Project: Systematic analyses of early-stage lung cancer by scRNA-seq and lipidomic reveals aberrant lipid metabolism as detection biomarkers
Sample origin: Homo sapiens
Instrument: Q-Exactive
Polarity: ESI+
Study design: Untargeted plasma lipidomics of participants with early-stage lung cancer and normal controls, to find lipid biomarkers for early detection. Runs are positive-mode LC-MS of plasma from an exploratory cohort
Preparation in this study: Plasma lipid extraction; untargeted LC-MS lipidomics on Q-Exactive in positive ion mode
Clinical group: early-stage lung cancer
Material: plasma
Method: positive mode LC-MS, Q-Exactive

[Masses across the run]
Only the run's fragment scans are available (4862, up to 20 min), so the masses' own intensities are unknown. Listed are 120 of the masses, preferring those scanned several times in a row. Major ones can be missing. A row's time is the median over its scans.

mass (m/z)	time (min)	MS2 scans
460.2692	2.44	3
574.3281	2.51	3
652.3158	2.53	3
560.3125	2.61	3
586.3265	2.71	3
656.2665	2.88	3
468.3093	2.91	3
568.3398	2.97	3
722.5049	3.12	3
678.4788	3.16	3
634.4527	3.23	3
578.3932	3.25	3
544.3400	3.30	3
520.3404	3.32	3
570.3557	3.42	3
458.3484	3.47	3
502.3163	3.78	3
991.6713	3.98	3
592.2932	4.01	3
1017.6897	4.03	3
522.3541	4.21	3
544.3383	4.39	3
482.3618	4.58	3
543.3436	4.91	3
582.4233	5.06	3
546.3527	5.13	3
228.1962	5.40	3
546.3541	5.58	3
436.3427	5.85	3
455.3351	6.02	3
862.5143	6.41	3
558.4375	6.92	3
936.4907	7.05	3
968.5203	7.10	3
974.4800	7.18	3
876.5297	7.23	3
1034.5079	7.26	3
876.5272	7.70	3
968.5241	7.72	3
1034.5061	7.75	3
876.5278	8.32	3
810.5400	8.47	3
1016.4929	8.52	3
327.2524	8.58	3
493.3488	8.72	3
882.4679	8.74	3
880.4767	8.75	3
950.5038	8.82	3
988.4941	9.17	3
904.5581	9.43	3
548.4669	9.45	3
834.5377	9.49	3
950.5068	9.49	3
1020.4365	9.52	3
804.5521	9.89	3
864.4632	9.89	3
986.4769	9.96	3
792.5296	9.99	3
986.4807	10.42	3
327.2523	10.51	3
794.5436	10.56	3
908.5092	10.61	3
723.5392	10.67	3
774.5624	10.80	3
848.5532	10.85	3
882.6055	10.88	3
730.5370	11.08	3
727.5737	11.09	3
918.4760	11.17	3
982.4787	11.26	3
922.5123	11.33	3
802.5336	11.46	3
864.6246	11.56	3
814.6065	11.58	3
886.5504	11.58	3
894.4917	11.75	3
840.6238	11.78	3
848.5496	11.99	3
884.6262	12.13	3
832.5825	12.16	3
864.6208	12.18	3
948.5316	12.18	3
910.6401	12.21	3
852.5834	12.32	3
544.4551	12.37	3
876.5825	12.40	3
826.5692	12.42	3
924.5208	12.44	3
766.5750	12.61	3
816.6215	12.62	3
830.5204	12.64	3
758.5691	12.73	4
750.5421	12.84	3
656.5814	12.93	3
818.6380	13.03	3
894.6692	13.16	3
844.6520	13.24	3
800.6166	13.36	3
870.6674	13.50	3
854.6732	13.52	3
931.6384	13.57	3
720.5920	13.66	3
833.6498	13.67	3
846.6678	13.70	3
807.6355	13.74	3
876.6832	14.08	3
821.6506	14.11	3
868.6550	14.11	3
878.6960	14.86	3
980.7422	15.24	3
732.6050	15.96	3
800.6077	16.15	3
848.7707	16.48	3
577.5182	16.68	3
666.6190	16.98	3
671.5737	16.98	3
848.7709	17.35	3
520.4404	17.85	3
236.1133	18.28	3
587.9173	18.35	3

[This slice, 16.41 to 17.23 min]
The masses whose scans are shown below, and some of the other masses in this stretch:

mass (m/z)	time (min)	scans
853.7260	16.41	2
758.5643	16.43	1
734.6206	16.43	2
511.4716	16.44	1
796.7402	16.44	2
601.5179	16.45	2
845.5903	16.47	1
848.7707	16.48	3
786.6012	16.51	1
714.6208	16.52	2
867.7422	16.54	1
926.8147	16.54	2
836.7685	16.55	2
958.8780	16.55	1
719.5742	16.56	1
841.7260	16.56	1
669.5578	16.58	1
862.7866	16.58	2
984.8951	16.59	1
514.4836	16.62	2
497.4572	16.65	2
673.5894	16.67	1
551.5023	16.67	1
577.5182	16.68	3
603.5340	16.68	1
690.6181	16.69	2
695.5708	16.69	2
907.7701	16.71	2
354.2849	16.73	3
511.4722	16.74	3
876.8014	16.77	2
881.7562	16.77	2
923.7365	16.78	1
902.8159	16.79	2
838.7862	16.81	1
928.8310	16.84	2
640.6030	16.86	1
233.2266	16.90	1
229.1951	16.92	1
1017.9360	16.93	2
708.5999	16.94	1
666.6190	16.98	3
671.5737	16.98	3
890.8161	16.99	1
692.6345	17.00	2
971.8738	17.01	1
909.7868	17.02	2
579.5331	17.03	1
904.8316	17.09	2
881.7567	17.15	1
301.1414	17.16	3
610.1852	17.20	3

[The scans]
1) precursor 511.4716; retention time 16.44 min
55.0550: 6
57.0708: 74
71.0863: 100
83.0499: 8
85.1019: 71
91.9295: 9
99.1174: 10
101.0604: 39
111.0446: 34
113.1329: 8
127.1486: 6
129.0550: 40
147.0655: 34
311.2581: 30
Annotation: The ion is C32H63O4+. Estimated probability 0.99. Class: Fatty Acyls.
Annotated peaks:
- m/z 55.0550 C4H7+
- m/z 57.0708 C4H9+
- m/z 71.0863 C5H11+
- m/z 83.0499 C5H7O+
- m/z 85.1019 C6H13+
- m/z 99.1174 C7H15+
- m/z 101.0604 C5H9O2+
- m/z 111.0446 C6H7O2+
- m/z 113.1329 C8H17+
- m/z 127.1486 C9H19+
- m/z 129.0550 C6H9O3+
- m/z 147.0655 C6H11O4+
- m/z 311.2581 C19H35O3+

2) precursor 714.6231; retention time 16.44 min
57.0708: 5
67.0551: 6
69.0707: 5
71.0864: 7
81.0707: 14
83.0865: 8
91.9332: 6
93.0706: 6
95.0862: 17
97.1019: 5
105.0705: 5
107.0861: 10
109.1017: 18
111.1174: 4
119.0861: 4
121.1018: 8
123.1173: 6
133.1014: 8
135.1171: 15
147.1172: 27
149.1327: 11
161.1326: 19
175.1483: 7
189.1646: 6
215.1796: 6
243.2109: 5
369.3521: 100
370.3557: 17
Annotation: Level 3: C49H76O2 | [M+NH4]+ | CE 22:6 or isomer. Class: cholesteryl ester.
Annotated peaks:
- m/z 81.0707 C6H9+
- m/z 83.0865 C6H11+
- m/z 93.0706 C7H9+
- m/z 95.0862 C7H11+
- m/z 97.1019 C7H13+
- m/z 105.0705 C8H9+
- m/z 107.0861 C8H11+
- m/z 109.1017 C8H13+
- m/z 111.1174 C8H15+
- m/z 119.0861 C9H11+
- m/z 121.1018 C9H13+
- m/z 123.1173 C9H15+
- m/z 133.1014 C10H13+
- m/z 135.1171 C10H15+
- m/z 147.1172 C11H15+
- m/z 149.1327 C11H17+
- m/z 161.1326 C12H17+
- m/z 175.1483 C13H19+
- m/z 189.1646 C14H21+
- m/z 215.1796 C16H23+
- m/z 243.2109 C18H27+
- m/z 369.3521 C27H45+

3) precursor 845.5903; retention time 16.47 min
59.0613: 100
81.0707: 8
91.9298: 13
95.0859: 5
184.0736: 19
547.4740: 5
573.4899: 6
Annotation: Low-mass fragments fit 95.0859 C7H11+, 81.0707 C6H9+, 59.0613 C2H7N2+. Formula: undetermined. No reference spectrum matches.

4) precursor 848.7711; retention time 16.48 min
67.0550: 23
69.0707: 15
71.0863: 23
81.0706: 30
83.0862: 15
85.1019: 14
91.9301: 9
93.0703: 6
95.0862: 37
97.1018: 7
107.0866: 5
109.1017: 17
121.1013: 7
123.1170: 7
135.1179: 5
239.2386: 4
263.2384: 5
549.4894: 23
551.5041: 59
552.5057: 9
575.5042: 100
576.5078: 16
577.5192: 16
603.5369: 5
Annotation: Lipid: TG 50:2 (C53H98O6, [M+NH4]+).
Annotated peaks:
- m/z 67.0550 C5H7+
- m/z 69.0707 C5H9+
- m/z 71.0863 C5H11+
- m/z 81.0706 C6H9+
- m/z 83.0862 C6H11+
- m/z 85.1019 C6H13+
- m/z 93.0703 C7H9+
- m/z 95.0862 C7H11+
- m/z 97.1018 C7H13+
- m/z 107.0866 C8H11+
- m/z 109.1017 C8H13+
- m/z 121.1013 C9H13+
- m/z 123.1170 C9H15+
- m/z 135.1179 C10H15+
- m/z 239.2386 C16H31O+
- m/z 263.2384 C18H31O+
- m/z 549.4894 C35H65O4+
- m/z 551.5041 C35H67O4+
- m/z 575.5042 C37H67O4+
- m/z 577.5192 C37H69O4+
- m/z 603.5369 C39H71O4+

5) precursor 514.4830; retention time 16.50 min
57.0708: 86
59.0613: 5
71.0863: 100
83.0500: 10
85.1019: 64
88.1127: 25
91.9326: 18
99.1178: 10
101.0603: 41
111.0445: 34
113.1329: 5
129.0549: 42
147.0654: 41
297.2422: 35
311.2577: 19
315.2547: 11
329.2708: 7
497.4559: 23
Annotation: The ion is C31H64NO4+. Estimated probability 1.00. Class: Fatty Acyls.
Annotated peaks:
- m/z 57.0708 C4H9+
- m/z 71.0863 C5H11+
- m/z 83.0500 C5H7O+
- m/z 85.1019 C6H13+
- m/z 99.1178 C7H15+
- m/z 101.0603 C5H9O2+
- m/z 111.0445 C6H7O2+
- m/z 113.1329 C8H17+
- m/z 129.0549 C6H9O3+
- m/z 147.0654 C6H11O4+
- m/z 315.2547 C18H35O4+
- m/z 329.2708 C19H37O4+
- m/z 497.4559 C31H61O4+ (loss of NH3)

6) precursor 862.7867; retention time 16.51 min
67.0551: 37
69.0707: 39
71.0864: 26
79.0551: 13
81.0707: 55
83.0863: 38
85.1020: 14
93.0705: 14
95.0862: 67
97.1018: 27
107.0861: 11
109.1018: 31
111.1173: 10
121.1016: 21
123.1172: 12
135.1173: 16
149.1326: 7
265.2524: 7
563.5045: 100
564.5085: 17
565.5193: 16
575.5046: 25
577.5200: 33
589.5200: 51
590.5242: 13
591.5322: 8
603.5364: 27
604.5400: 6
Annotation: Lipid: TG 51:2 (C54H100O6, [M+NH4]+). Sum composition; the individual chains are not resolved.
Annotated peaks:
- m/z 67.0551 C5H7+
- m/z 69.0707 C5H9+
- m/z 71.0864 C5H11+
- m/z 79.0551 C6H7+
- m/z 81.0707 C6H9+
- m/z 83.0863 C6H11+
- m/z 85.1020 C6H13+
- m/z 93.0705 C7H9+
- m/z 95.0862 C7H11+
- m/z 97.1018 C7H13+
- m/z 107.0861 C8H11+
- m/z 109.1018 C8H13+
- m/z 111.1173 C8H15+
- m/z 121.1016 C9H13+
- m/z 123.1172 C9H15+
- m/z 135.1173 C10H15+
- m/z 149.1326 C11H17+
- m/z 265.2524 C18H33O+
- m/z 563.5045 C36H67O4+
- m/z 565.5193 C36H69O4+
- m/z 575.5046 C37H67O4+
- m/z 577.5200 C37H69O4+
- m/z 589.5200 C38H69O4+
- m/z 603.5364 C39H71O4+

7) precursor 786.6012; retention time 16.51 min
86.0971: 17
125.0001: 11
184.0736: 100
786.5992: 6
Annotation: [M+H]+ of PC 36:2, C44H84NO8P (rule-based lipid annotation).
Annotated peaks:
- m/z 86.0971 C5H12N+
- m/z 125.0001 C2H6O4P+
- m/z 786.5992 C44H85NO8P+ precursor

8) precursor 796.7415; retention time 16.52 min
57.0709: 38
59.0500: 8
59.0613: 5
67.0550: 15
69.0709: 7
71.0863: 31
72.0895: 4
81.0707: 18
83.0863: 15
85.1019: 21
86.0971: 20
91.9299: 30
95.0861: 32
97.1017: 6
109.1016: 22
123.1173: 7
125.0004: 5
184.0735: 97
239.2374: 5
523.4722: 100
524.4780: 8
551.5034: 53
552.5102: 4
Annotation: The ion is best explained as C49H98NO6+.
Annotated peaks:
- m/z 57.0709 C4H9+
- m/z 59.0500 C3H7O+
- m/z 67.0550 C5H7+
- m/z 69.0709 C5H9+
- m/z 71.0863 C5H11+
- m/z 81.0707 C6H9+
- m/z 83.0863 C6H11+
- m/z 85.1019 C6H13+
- m/z 86.0971 C5H12N+
- m/z 95.0861 C7H11+
- m/z 97.1017 C7H13+
- m/z 109.1016 C8H13+
- m/z 123.1173 C9H15+
- m/z 239.2374 C16H31O+
- m/z 523.4722 C33H63O4+
- m/z 551.5034 C35H67O4+

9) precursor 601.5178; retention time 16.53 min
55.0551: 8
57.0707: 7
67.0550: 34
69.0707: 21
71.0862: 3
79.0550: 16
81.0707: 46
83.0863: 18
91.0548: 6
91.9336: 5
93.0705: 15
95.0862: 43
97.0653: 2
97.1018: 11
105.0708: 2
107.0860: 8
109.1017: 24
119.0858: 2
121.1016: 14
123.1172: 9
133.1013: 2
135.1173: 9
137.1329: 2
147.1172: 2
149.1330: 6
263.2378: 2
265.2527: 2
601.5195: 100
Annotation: Likely formula C39H70O5 ([M+H-H2O]+, ion C39H69O4+). Estimated probability 0.91.
Annotated peaks:
- m/z 55.0551 C4H7+
- m/z 57.0707 C4H9+
- m/z 67.0550 C5H7+
- m/z 69.0707 C5H9+
- m/z 71.0862 C5H11+
- m/z 79.0550 C6H7+
- m/z 81.0707 C6H9+
- m/z 83.0863 C6H11+
- m/z 91.0548 C7H7+
- m/z 93.0705 C7H9+
- m/z 95.0862 C7H11+
- m/z 97.0653 C6H9O+
- m/z 97.1018 C7H13+
- m/z 105.0708 C8H9+
- m/z 107.0860 C8H11+
- m/z 109.1017 C8H13+
- m/z 119.0858 C9H11+
- m/z 121.1016 C9H13+
- m/z 123.1172 C9H15+
- m/z 133.1013 C10H13+
- m/z 135.1173 C10H15+
- m/z 137.1329 C10H17+
- m/z 147.1172 C11H15+
- m/z 149.1330 C11H17+
- m/z 263.2378 C18H31O+
- m/z 265.2527 C18H33O+
- m/z 601.5195 C39H69O4+ precursor

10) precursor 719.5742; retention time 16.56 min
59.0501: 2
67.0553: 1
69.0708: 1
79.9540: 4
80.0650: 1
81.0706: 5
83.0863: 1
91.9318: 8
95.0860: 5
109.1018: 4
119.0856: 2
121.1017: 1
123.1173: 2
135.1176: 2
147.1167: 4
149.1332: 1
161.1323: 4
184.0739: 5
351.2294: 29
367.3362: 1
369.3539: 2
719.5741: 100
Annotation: Appears at about the same time as scan 2, and together they fit one molecule, C49H76O2, as [M+NH4]+ there and [M+Na]+ here. Likely the lipid CE 22:6 (C49H76O2, [M+Na]+). Estimated probability 0.80.
Annotated peaks:
- m/z 59.0501 C3H7O+
- m/z 67.0553 C5H7+
- m/z 69.0708 C5H9+
- m/z 81.0706 C6H9+
- m/z 83.0863 C6H11+
- m/z 95.0860 C7H11+
- m/z 109.1018 C8H13+
- m/z 119.0856 C9H11+
- m/z 121.1017 C9H13+
- m/z 123.1173 C9H15+
- m/z 135.1176 C10H15+
- m/z 147.1167 C11H15+
- m/z 149.1332 C11H17+
- m/z 161.1323 C12H17+
- m/z 351.2294 C22H32NaO2+
- m/z 369.3539 C27H45+
- m/z 719.5741 C49H76NaO2+ precursor

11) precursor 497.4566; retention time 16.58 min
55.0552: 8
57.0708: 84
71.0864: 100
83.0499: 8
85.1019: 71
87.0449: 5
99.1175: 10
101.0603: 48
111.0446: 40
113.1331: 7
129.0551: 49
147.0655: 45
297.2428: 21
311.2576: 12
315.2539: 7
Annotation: The ion is C31H61O4+. Estimated probability 0.99. Class: Fatty Acyls.
Annotated peaks:
- m/z 55.0552 C4H7+
- m/z 57.0708 C4H9+
- m/z 71.0864 C5H11+
- m/z 83.0499 C5H7O+
- m/z 85.1019 C6H13+
- m/z 87.0449 C4H7O2+
- m/z 99.1175 C7H15+
- m/z 101.0603 C5H9O2+
- m/z 111.0446 C6H7O2+
- m/z 113.1331 C8H17+
- m/z 129.0551 C6H9O3+
- m/z 147.0655 C6H11O4+
- m/z 297.2428 C18H33O3+
- m/z 311.2576 C19H35O3+
- m/z 315.2539 C18H35O4+

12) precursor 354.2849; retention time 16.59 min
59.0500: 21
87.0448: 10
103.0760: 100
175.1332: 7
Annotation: Likely formula C17H36O6 ([M+NH4]+, ion C17H40NO6+). Estimated probability 0.95. Class: Organooxygen compounds.
Annotated peaks:
- m/z 59.0500 C3H7O+
- m/z 87.0448 C4H7O2+
- m/z 103.0760 C5H11O2+
- m/z 175.1332 C9H19O3+
Chance of each structure for C17H36O6 [M+NH4]+:
- CCCCOCCOCCOCOCCOCCOCCCC, p=42%
- something else, p=58%

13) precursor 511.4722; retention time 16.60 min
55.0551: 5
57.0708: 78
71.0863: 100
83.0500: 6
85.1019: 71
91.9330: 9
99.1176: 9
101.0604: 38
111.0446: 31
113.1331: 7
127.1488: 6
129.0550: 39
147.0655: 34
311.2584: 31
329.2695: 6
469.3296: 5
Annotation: The ion is C32H63O4+. Estimated probability 0.99. Class: Fatty Acyls.
Annotated peaks:
- m/z 55.0551 C4H7+
- m/z 57.0708 C4H9+
- m/z 71.0863 C5H11+
- m/z 83.0500 C5H7O+
- m/z 85.1019 C6H13+
- m/z 99.1176 C7H15+
- m/z 101.0604 C5H9O2+
- m/z 111.0446 C6H7O2+
- m/z 113.1331 C8H17+
- m/z 127.1488 C9H19+
- m/z 129.0550 C6H9O3+
- m/z 147.0655 C6H11O4+
- m/z 311.2584 C19H35O3+
- m/z 329.2695 C19H37O4+

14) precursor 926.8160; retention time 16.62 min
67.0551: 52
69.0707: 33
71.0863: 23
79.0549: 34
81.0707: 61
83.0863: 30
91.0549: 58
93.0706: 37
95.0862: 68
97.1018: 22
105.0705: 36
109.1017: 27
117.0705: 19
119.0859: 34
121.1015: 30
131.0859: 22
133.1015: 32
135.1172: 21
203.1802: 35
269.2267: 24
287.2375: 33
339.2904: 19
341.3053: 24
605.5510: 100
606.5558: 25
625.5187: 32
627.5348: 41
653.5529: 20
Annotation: [M+NH4]+ of TG 56:5, C59H104O6 (rule-based lipid annotation).
Annotated peaks:
- m/z 67.0551 C5H7+
- m/z 69.0707 C5H9+
- m/z 71.0863 C5H11+
- m/z 79.0549 C6H7+
- m/z 81.0707 C6H9+
- m/z 83.0863 C6H11+
- m/z 91.0549 C7H7+
- m/z 93.0706 C7H9+
- m/z 95.0862 C7H11+
- m/z 97.1018 C7H13+
- m/z 105.0705 C8H9+
- m/z 109.1017 C8H13+
- m/z 117.0705 C9H9+
- m/z 119.0859 C9H11+
- m/z 121.1015 C9H13+
- m/z 131.0859 C10H11+
- m/z 133.1015 C10H13+
- m/z 135.1172 C10H15+
- m/z 203.1802 C15H23+
- m/z 269.2267 C20H29+
- m/z 287.2375 C20H31O+
- m/z 339.2904 C21H39O3+
- m/z 341.3053 C21H41O3+
- m/z 605.5510 C39H73O4+
- m/z 625.5187 C41H69O4+
- m/z 627.5348 C41H71O4+
- m/z 653.5529 C43H73O4+

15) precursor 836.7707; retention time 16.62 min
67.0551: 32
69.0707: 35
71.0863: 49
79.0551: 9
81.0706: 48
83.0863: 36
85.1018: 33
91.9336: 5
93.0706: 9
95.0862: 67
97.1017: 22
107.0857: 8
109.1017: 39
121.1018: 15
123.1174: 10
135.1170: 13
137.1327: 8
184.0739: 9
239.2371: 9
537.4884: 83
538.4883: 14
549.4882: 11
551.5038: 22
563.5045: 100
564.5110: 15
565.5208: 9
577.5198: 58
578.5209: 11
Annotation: triacylglycerol; TG 49:1; C52H98O6; [M+NH4]+.
Annotated peaks:
- m/z 67.0551 C5H7+
- m/z 69.0707 C5H9+
- m/z 71.0863 C5H11+
- m/z 79.0551 C6H7+
- m/z 81.0706 C6H9+
- m/z 83.0863 C6H11+
- m/z 85.1018 C6H13+
- m/z 93.0706 C7H9+
- m/z 95.0862 C7H11+
- m/z 97.1017 C7H13+
- m/z 107.0857 C8H11+
- m/z 109.1017 C8H13+
- m/z 121.1018 C9H13+
- m/z 123.1174 C9H15+
- m/z 135.1170 C10H15+
- m/z 137.1327 C10H17+
- m/z 239.2371 C16H31O+
- m/z 537.4884 C34H65O4+
- m/z 538.4883 C33H64NO4+
- m/z 549.4882 C35H65O4+
- m/z 551.5038 C35H67O4+
- m/z 563.5045 C36H67O4+
- m/z 565.5208 C36H69O4+
- m/z 577.5198 C37H69O4+

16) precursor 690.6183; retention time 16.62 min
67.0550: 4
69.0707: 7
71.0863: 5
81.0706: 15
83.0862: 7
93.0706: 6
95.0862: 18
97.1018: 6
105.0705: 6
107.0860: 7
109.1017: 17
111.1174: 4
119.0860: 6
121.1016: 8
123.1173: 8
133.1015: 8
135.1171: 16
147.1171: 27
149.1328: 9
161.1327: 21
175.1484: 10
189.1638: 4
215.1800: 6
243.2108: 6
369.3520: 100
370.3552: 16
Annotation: [M+NH4]+ of CE 20:4, C47H76O2 (rule-based lipid annotation). The chain is known only by its carbons and double bonds.
Annotated peaks:
- m/z 67.0550 C5H7+
- m/z 69.0707 C5H9+
- m/z 71.0863 C5H11+
- m/z 81.0706 C6H9+
- m/z 83.0862 C6H11+
- m/z 93.0706 C7H9+
- m/z 95.0862 C7H11+
- m/z 97.1018 C7H13+
- m/z 105.0705 C8H9+
- m/z 107.0860 C8H11+
- m/z 109.1017 C8H13+
- m/z 111.1174 C8H15+
- m/z 119.0860 C9H11+
- m/z 121.1016 C9H13+
- m/z 123.1173 C9H15+
- m/z 133.1015 C10H13+
- m/z 135.1171 C10H15+
- m/z 147.1171 C11H15+
- m/z 149.1328 C11H17+
- m/z 161.1327 C12H17+
- m/z 175.1484 C13H19+
- m/z 189.1638 C14H21+
- m/z 215.1800 C16H23+
- m/z 243.2108 C18H27+
- m/z 369.3520 C27H45+

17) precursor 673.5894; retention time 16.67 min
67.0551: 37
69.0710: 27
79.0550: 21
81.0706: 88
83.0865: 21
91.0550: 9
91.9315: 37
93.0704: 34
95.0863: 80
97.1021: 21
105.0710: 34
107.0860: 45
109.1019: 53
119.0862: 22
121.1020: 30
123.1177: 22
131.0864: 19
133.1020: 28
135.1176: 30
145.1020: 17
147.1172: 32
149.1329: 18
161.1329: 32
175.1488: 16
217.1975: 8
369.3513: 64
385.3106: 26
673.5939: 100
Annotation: Appears at about the same time as scan 16, and the two masses fit one molecule, C47H76O2, as [M+NH4]+ there and [M+H]+ here. Likely the lipid CE 20:4 (C47H76O2, [M+H]+). Estimated probability 0.84.
Annotated peaks:
- m/z 67.0551 C5H7+
- m/z 69.0710 C5H9+
- m/z 79.0550 C6H7+
- m/z 81.0706 C6H9+
- m/z 83.0865 C6H11+
- m/z 91.0550 C7H7+
- m/z 93.0704 C7H9+
- m/z 95.0863 C7H11+
- m/z 97.1021 C7H13+
- m/z 105.0710 C8H9+
- m/z 107.0860 C8H11+
- m/z 109.1019 C8H13+
- m/z 119.0862 C9H11+
- m/z 121.1020 C9H13+
- m/z 123.1177 C9H15+
- m/z 131.0864 C10H11+
- m/z 133.1020 C10H13+
- m/z 135.1176 C10H15+
- m/z 145.1020 C11H13+
- m/z 147.1172 C11H15+
- m/z 149.1329 C11H17+
- m/z 161.1329 C12H17+
- m/z 175.1488 C13H19+
- m/z 217.1975 C16H25+
- m/z 369.3513 C27H45+
- m/z 385.3106 C26H41O2+
- m/z 673.5939 C47H77O2+ precursor

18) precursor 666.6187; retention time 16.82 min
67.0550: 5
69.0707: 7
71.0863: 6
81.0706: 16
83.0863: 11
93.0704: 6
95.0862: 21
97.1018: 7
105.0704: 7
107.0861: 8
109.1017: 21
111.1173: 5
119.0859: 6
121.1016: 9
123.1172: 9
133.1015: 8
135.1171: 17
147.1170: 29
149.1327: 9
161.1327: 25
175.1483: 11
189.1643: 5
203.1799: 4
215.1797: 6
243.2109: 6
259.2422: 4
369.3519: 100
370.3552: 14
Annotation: Lipid: CE 18:2 (C45H76O2, [M+NH4]+).
Annotated peaks:
- m/z 67.0550 C5H7+
- m/z 69.0707 C5H9+
- m/z 71.0863 C5H11+
- m/z 81.0706 C6H9+
- m/z 83.0863 C6H11+
- m/z 93.0704 C7H9+
- m/z 95.0862 C7H11+
- m/z 97.1018 C7H13+
- m/z 105.0704 C8H9+
- m/z 107.0861 C8H11+
- m/z 109.1017 C8H13+
- m/z 111.1173 C8H15+
- m/z 119.0859 C9H11+
- m/z 121.1016 C9H13+
- m/z 123.1172 C9H15+
- m/z 133.1015 C10H13+
- m/z 135.1171 C10H15+
- m/z 147.1170 C11H15+
- m/z 149.1327 C11H17+
- m/z 161.1327 C12H17+
- m/z 175.1483 C13H19+
- m/z 189.1643 C14H21+
- m/z 203.1799 C15H23+
- m/z 215.1797 C16H23+
- m/z 243.2109 C18H27+
- m/z 259.2422 C19H31+
- m/z 369.3519 C27H45+

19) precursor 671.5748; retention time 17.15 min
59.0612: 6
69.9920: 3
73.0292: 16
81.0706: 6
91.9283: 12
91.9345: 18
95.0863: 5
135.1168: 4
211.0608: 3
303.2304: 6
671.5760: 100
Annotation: This mass peaks at the same time as that of scan 18, and together they fit one molecule, C45H76O2, as [M+NH4]+ there and [M+Na]+ here. So this ion is probably C45H76NaO2+.

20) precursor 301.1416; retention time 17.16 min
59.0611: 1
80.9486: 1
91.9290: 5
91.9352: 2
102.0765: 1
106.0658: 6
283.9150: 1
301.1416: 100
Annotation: Low-mass fragments fit 106.0658 C7H8N+, 59.0611 C2H7N2+. Formula: undetermined. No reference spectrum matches.

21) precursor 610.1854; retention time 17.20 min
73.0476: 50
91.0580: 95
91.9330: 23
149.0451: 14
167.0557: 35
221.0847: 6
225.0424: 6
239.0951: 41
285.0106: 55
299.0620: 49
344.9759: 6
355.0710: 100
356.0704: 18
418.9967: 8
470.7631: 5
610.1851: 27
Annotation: Reads as siloxane background ion. Estimated probability 0.95.

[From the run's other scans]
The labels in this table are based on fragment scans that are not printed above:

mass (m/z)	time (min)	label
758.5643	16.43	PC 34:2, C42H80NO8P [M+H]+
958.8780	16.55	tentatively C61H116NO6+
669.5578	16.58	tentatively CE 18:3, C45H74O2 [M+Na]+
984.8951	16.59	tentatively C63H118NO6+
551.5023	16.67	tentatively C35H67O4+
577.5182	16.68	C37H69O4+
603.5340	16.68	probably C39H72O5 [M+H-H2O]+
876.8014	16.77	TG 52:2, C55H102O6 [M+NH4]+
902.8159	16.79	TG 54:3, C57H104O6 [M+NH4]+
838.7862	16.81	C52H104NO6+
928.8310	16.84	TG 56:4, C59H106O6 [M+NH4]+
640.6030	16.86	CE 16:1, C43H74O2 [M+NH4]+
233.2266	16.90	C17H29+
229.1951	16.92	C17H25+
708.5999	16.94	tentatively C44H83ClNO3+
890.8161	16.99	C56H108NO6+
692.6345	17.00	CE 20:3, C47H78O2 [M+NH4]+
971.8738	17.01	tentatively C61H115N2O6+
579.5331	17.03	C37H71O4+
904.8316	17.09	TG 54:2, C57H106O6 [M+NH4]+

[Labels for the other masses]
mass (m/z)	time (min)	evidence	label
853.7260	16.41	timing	probably [M+Na]+ of the molecule that gives 848.7707 (TG 50:2)
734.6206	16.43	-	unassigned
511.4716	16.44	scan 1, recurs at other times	C32H63O4+ (perhaps background, or a peak's tail)
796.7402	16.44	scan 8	C49H98NO6+
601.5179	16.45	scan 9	probably C39H70O5 [M+H-H2O]+
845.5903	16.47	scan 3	unassigned
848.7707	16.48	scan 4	TG 50:2, C53H98O6 [M+NH4]+
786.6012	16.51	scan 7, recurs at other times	PC 36:2, C44H84NO8P [M+H]+ (perhaps background, or a peak's tail)
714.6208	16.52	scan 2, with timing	probably [M+NH4]+ of the molecule that gives 719.5742 (likely CE 22:6)
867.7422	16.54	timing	probably [M+Na]+ of the molecule that gives 862.7866 (TG 51:2)
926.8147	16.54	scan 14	TG 56:5, C59H104O6 [M+NH4]+
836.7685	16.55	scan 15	TG 49:1, C52H98O6 [M+NH4]+
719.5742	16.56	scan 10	likely CE 22:6, C49H76O2 [M+Na]+
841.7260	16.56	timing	probably [M+Na]+ of the molecule that gives 836.7685 (TG 49:1)
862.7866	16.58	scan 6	TG 51:2, C54H100O6 [M+NH4]+
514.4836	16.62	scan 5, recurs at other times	C31H64NO4+ (perhaps background, or a peak's tail)
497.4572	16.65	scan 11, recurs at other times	C31H61O4+ (perhaps background, or a peak's tail)
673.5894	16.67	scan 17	likely CE 20:4, C47H76O2 [M+H]+
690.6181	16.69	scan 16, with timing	probably [M+NH4]+ of the molecule that gives 673.5894 (likely CE 20:4)
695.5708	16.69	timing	probably [M+Na]+ of the molecule that gives 673.5894 (likely CE 20:4)
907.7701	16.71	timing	probably [M+Na]+ of the molecule that gives 902.8159 (TG 54:3)
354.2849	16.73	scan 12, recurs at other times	probably C17H36O6 [M+NH4]+ (perhaps background, or a peak's tail)
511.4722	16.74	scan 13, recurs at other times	C32H63O4+ (perhaps background, or a peak's tail)
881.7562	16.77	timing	probably [M+Na]+ of the molecule that gives 876.8014 (TG 52:2)
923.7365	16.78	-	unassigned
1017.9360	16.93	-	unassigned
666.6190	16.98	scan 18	CE 18:2, C45H76O2 [M+NH4]+
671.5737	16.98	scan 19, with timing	probably [M+Na]+ of the molecule that gives 666.6190 (CE 18:2)
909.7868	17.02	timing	probably [M+Na]+ of the molecule that gives 904.8316 (TG 54:2)
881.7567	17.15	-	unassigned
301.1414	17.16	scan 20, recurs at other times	unassigned (perhaps background, or a peak's tail)
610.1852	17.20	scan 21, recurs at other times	probably a siloxane background ion (perhaps background, or a peak's tail)

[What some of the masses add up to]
- At 16.48 min, 2 masses probably come from one molecule, TG 50:2 (C53H98O6): 848.7707 [M+NH4]+ and 853.7260 [M+Na]+.
- At 16.55 min, 2 masses probably come from one molecule, TG 49:1 (C52H98O6): 836.7685 [M+NH4]+ and 841.7260 [M+Na]+.
- At 16.56 min, 2 masses probably come from one molecule, likely CE 22:6 (C49H76O2): 719.5742 [M+Na]+ and 714.6208 [M+NH4]+.
- At 16.58 min, 2 masses probably come from one molecule, TG 51:2 (C54H100O6): 862.7866 [M+NH4]+ and 867.7422 [M+Na]+.
- At 16.67 min, 3 masses probably come from one molecule, likely CE 20:4 (C47H76O2): 673.5894 [M+H]+, 695.5708 [M+Na]+ and 690.6181 [M+NH4]+.
- At 16.77 min, 2 masses probably come from one molecule, TG 52:2 (C55H102O6): 876.8014 [M+NH4]+ and 881.7562 [M+Na]+.
- At 16.79 min, 2 masses probably come from one molecule, TG 54:3 (C57H104O6): 902.8159 [M+NH4]+ and 907.7701 [M+Na]+.
- At 16.98 min, 2 masses probably come from one molecule, CE 18:2 (C45H76O2): 666.6190 [M+NH4]+ and 671.5737 [M+Na]+.
- At 17.09 min, 2 masses probably come from one molecule, TG 54:2 (C57H106O6): 904.8316 [M+NH4]+ and 909.7868 [M+Na]+.